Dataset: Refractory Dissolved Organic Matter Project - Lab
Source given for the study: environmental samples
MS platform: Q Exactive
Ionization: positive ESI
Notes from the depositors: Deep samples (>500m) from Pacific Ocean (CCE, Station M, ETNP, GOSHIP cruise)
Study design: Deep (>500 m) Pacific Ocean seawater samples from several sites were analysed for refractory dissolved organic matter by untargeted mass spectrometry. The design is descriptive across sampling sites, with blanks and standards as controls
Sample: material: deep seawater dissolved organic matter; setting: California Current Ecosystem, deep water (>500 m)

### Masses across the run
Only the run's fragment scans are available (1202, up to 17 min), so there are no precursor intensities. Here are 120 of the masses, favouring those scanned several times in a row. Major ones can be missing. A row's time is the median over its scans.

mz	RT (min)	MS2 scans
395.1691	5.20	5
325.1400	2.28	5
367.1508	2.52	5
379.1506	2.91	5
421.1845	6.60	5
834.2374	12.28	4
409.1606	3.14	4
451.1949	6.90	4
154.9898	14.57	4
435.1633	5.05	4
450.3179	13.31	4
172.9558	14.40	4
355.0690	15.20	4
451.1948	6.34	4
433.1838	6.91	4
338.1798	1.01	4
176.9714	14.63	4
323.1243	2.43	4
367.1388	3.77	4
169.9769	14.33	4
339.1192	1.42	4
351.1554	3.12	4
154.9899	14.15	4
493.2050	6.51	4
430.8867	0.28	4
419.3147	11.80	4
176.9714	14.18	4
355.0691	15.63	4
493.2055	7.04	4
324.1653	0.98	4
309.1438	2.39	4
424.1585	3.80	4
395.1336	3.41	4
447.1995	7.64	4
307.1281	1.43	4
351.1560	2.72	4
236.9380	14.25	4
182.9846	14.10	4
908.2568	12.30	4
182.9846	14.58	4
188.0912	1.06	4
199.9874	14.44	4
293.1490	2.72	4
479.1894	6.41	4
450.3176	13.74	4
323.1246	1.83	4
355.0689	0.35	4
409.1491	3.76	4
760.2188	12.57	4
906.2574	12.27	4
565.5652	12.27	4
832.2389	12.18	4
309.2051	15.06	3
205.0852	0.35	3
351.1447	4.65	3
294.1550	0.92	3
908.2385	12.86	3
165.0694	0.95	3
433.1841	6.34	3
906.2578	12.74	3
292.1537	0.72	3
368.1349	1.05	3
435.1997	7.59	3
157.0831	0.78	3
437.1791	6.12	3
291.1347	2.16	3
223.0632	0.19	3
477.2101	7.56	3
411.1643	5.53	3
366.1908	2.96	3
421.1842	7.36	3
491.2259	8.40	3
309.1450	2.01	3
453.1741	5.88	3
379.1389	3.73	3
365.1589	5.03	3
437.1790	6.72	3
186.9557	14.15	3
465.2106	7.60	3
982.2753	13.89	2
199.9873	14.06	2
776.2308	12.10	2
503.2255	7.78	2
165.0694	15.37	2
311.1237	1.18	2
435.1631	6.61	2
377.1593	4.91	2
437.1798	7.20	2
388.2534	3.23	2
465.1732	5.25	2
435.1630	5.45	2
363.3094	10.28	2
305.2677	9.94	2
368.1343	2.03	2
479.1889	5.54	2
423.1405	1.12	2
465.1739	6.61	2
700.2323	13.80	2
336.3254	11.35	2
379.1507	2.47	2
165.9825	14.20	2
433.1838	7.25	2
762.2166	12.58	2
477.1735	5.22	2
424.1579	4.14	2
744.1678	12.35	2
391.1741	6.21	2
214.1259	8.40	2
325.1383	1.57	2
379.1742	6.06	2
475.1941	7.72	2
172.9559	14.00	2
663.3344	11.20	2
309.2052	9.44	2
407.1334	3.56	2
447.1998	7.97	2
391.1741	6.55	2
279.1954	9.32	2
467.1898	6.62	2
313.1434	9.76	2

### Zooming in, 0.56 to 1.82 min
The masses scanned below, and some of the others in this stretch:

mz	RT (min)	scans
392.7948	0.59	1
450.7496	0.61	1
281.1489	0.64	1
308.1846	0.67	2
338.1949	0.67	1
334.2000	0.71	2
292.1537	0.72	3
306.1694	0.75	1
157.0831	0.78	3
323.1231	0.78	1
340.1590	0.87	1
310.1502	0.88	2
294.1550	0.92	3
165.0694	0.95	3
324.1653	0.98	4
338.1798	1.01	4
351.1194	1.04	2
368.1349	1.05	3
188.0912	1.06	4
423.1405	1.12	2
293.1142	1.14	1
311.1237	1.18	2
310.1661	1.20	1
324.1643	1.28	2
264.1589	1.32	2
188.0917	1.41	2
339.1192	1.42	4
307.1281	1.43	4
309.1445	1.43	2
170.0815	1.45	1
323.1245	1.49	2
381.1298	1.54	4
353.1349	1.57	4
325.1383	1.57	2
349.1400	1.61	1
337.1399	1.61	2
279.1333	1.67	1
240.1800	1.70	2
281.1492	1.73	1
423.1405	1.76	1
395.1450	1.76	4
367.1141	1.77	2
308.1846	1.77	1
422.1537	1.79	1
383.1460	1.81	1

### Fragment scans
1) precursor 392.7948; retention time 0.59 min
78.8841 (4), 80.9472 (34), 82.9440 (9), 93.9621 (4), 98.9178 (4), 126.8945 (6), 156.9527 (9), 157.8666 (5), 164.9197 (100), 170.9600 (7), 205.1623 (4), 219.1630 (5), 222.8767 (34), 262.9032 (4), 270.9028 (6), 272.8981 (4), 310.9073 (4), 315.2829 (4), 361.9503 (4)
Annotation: Likely inorganic or metal-containing ion. Estimated probability 0.65.

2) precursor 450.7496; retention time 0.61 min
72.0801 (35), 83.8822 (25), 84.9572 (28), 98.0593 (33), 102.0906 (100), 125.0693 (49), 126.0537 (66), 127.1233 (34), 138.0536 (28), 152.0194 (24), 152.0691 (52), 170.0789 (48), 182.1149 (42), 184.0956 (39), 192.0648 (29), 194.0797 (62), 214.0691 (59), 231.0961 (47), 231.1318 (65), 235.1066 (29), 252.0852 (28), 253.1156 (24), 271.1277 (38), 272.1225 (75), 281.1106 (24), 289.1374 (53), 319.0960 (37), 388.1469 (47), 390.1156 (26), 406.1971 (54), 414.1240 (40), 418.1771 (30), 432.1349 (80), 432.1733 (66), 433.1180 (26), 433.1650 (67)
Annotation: Small ions: 102.0906 C5H12NO+, 98.0593 C5H8NO+, 72.0801 C4H10N+.

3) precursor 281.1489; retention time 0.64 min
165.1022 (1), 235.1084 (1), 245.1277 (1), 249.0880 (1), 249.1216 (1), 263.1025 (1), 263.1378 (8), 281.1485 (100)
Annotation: Fragments: 263.1378 C14H19N2O3+, 249.1216 C13H17N2O3+, 245.1277 C14H17N2O2+. Ion formula probably C14H21N2O4+. Estimated probability 0.80.
Chance of each structure for C14H20N2O4 [M+H]+:
- O=C(O)CCCCCCCC(=O)Nc1ncccc1O (in silico) 6%
- CCC(C)C(N=Cc1c(CO)cnc(C)c1O)C(=O)O 4%
- none of these 90%

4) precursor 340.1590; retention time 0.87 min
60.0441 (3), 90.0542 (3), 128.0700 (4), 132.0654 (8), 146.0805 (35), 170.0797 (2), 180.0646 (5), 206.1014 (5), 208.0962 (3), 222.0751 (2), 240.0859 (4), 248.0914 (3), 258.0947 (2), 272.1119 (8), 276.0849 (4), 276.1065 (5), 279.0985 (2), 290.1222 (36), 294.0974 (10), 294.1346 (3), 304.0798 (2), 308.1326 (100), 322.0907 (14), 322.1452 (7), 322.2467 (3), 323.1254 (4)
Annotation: Likely formula C13H25NO9 ([M+H]+, ion C13H26NO9+). Estimated probability 0.96.
Chance of each structure for C13H25NO9 [M+H]+:
- Camiglibose, COC1OC(CN2CC(O)C(O)C(O)C2CO)C(O)C(O)C1O 34%
- OCC1NC(CC2OC(CO)C(O)C(O)C2O)C(O)C(O)C1O 5%
- COC1OC(C)C(NC2OC(CO)C(O)C(O)C2O)C(O)C1O 4%
- none of these 57%

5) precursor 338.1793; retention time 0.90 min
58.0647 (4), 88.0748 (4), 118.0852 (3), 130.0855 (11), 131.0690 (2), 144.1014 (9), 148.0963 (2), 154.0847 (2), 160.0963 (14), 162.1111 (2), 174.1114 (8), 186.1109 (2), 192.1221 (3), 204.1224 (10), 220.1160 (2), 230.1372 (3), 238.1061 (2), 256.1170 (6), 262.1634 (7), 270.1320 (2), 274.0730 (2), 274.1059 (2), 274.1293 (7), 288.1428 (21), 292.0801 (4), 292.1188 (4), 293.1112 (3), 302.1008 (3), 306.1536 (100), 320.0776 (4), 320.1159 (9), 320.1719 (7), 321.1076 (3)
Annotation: Fragments: 306.1536 C13H24NO7+, 288.1428 C13H22NO6+, 204.1224 C9H18NO4+, 160.0963 C7H14NO3+, 144.1014 C7H14NO2+, 130.0855 C6H12NO2+. Likely formula C14H27NO8 ([M+H]+, ion C14H28NO8+). Estimated probability 0.95.

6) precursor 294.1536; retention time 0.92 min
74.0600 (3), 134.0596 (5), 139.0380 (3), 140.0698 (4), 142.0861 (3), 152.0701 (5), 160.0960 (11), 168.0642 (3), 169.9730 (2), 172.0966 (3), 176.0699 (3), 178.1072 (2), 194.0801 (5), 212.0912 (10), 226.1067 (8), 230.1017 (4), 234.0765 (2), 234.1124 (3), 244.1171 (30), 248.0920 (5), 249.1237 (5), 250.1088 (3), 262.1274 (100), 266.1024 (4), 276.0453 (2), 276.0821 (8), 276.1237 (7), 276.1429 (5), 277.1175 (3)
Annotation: Likely formula C12H23NO7 ([M+H]+, ion C12H24NO7+). Estimated probability 0.85.
Chance of each structure for C12H23NO7 [M+H]+:
- COC1OC(C)C(NC(=O)C(O)CCO)C(O)C1OC 8%
- COC1OC(CO)C(O)C(O)C1CC1NCC(O)C1O 7%
- none of these 85%

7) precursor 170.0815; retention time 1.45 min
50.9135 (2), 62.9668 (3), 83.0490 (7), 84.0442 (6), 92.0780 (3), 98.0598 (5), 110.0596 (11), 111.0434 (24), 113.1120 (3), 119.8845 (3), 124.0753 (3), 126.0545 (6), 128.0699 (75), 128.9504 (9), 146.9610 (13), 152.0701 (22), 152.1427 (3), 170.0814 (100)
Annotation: Assigned product ions: 152.0701 C8H10NO2+, 128.0699 C6H10NO2+, 111.0434 C6H7O2+, 110.0596 C6H8NO+. The ion is C8H12NO3+. Estimated probability 1.00.

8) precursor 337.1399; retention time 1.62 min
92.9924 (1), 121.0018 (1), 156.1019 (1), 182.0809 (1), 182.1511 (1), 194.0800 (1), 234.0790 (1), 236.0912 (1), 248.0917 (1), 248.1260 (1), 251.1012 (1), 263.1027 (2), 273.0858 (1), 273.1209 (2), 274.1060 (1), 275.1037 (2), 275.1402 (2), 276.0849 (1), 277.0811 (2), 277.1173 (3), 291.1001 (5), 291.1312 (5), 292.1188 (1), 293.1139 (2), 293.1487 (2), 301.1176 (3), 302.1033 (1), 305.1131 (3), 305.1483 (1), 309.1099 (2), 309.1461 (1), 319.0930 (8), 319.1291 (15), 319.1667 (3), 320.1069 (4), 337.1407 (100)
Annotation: Mass differences fit H2O to 319.1291, CH4O to 305.1131, 2 H2O to 301.1176, C2H4O2 to 277.1173.

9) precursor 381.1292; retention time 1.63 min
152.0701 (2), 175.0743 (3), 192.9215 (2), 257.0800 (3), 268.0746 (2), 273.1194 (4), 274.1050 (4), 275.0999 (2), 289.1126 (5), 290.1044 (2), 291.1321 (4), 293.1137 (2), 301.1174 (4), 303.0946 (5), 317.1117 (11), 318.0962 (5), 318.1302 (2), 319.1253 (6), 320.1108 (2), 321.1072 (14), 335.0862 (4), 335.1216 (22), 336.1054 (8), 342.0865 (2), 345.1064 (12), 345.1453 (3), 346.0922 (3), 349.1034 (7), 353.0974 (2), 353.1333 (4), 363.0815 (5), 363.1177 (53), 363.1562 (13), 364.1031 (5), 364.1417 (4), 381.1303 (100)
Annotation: Likely metal adduct ion. Estimated probability 0.64.

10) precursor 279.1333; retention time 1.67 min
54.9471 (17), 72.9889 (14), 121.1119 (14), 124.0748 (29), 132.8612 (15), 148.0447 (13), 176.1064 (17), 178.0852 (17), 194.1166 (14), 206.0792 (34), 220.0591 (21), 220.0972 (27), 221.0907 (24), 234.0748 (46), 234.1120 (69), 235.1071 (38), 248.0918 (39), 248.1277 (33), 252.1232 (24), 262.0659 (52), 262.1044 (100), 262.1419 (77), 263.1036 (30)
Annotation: Ion formula probably C14H19N2O4+. May be an in-source fragment.

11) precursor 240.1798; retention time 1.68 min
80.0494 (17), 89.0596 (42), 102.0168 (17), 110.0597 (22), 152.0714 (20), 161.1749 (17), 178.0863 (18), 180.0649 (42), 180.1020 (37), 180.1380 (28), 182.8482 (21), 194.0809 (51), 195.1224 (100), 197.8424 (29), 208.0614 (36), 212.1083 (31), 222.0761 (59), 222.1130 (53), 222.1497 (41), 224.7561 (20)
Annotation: The ion is C10H26NO5+. This scan alone may not settle the call.

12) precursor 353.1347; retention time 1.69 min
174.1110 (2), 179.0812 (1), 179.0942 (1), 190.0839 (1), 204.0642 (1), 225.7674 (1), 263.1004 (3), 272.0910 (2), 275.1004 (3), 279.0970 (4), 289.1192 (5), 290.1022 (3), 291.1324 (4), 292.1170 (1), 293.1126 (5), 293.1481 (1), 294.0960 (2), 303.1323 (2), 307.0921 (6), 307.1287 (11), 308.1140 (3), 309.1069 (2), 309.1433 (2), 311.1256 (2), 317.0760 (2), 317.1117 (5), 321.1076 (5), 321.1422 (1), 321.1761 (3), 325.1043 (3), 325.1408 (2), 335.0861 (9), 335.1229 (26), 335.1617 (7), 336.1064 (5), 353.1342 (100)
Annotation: Mass differences fit H2O to 335.1229, CH2O2 to 307.1287, C2H6O to 307.0921, C2H4O2 to 293.1126.

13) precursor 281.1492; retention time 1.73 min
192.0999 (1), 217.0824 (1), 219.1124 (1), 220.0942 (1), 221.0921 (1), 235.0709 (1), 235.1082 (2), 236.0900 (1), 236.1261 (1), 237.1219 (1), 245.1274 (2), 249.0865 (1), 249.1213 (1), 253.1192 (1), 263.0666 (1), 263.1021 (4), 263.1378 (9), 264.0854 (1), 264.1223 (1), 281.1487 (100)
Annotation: Mass differences fit H2O to 263.1378, 2 H2O to 245.1274, C2H7N to 236.0900.

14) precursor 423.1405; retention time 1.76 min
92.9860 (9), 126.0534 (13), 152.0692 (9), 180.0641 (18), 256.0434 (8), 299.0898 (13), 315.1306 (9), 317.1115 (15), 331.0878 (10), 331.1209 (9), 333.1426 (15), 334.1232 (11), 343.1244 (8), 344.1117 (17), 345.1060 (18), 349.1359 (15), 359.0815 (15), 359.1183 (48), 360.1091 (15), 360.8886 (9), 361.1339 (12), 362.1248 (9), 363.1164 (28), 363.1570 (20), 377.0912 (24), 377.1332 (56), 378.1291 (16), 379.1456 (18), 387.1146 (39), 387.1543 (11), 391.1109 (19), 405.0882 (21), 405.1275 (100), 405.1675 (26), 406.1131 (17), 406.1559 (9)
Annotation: Mass differences fit NH3 to 406.1131, CH2O2 to 377.1332.

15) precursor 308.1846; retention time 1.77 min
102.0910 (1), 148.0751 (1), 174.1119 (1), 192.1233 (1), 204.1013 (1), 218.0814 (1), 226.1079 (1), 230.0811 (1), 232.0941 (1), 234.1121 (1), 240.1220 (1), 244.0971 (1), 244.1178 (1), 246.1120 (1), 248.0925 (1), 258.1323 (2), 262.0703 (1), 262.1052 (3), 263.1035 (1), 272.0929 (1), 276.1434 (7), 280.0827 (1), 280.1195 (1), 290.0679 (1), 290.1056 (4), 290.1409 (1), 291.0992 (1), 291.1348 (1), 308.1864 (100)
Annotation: Likely calcium adduct ion: CaC12H29N4ONa+. Estimated probability 0.60.

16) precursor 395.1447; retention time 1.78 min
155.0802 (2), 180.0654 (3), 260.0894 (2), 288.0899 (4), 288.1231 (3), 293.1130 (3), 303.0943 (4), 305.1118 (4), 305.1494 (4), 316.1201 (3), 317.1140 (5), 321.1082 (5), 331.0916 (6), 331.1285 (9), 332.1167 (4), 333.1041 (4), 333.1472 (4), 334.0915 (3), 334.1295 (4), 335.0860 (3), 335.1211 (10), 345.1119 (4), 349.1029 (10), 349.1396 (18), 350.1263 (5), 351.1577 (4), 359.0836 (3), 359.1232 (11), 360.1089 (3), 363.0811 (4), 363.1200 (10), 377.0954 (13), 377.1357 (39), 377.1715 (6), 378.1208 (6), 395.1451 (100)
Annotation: Mass differences fit 2 H2O to 359.1232, CH2O2 to 349.1396, C2H6O to 349.1029, CH2O2 + H2O to 331.1285.

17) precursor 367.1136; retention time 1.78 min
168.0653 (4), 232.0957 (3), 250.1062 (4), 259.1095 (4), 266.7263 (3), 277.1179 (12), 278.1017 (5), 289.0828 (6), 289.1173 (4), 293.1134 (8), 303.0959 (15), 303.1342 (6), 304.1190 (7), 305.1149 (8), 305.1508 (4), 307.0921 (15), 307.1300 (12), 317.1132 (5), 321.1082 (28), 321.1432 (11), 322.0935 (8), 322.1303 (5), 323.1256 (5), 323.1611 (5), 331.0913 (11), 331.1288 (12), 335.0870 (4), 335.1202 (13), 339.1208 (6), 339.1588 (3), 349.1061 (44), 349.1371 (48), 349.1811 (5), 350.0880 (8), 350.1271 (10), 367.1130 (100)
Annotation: Ion formula probably C16H19N2O8+. This scan alone may not settle the call.

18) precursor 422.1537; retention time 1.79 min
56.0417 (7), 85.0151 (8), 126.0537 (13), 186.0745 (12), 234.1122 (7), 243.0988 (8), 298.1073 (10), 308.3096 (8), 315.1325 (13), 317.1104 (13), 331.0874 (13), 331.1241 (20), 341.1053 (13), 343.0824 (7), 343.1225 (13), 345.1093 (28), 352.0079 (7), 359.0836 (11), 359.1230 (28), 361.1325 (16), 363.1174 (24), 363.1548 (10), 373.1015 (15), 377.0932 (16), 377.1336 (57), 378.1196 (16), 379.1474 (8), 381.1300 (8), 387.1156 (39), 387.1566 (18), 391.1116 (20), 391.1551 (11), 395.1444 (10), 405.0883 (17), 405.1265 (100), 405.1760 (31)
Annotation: Mass differences fit NH3 to 405.1265, CH5N to 391.1116, H2O + NH3 to 387.1156.

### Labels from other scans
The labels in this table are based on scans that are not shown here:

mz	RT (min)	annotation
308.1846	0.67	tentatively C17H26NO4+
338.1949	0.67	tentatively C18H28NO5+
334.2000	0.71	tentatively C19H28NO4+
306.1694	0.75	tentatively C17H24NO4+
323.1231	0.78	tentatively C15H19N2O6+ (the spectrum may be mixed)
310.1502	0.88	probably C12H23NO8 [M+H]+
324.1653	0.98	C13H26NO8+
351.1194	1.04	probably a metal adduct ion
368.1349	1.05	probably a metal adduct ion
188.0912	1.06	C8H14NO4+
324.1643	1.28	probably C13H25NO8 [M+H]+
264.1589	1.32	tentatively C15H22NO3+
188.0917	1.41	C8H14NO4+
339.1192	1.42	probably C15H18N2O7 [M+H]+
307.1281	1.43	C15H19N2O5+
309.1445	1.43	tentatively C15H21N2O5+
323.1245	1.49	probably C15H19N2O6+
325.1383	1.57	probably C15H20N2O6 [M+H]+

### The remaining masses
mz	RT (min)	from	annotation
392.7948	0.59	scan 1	probably an inorganic or metal-containing ion
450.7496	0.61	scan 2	unknown
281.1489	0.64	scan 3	tentatively C14H21N2O4+
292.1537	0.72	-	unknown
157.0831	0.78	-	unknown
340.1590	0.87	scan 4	probably C13H25NO9 [M+H]+
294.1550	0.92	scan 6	probably C12H23NO7 [M+H]+
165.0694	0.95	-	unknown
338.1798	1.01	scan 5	probably C14H27NO8 [M+H]+
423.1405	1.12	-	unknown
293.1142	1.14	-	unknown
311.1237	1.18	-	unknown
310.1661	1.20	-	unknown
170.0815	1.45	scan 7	C8H12NO3+
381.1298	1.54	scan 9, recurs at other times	probably a metal adduct ion (perhaps background, or a peak's tail)
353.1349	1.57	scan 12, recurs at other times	unknown (perhaps background, or a peak's tail)
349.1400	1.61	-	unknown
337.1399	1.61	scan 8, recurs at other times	unknown (perhaps background, or a peak's tail)
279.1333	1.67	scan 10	tentatively C14H19N2O4+
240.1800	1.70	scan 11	probably C10H26NO5+, in a PEG-type series, so probably a contaminant
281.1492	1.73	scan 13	unknown
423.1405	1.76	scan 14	unknown
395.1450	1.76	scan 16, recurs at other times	unknown (perhaps background, or a peak's tail)
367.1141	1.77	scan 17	tentatively C16H19N2O8+
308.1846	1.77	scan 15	probably a calcium adduct ion
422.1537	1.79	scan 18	unknown
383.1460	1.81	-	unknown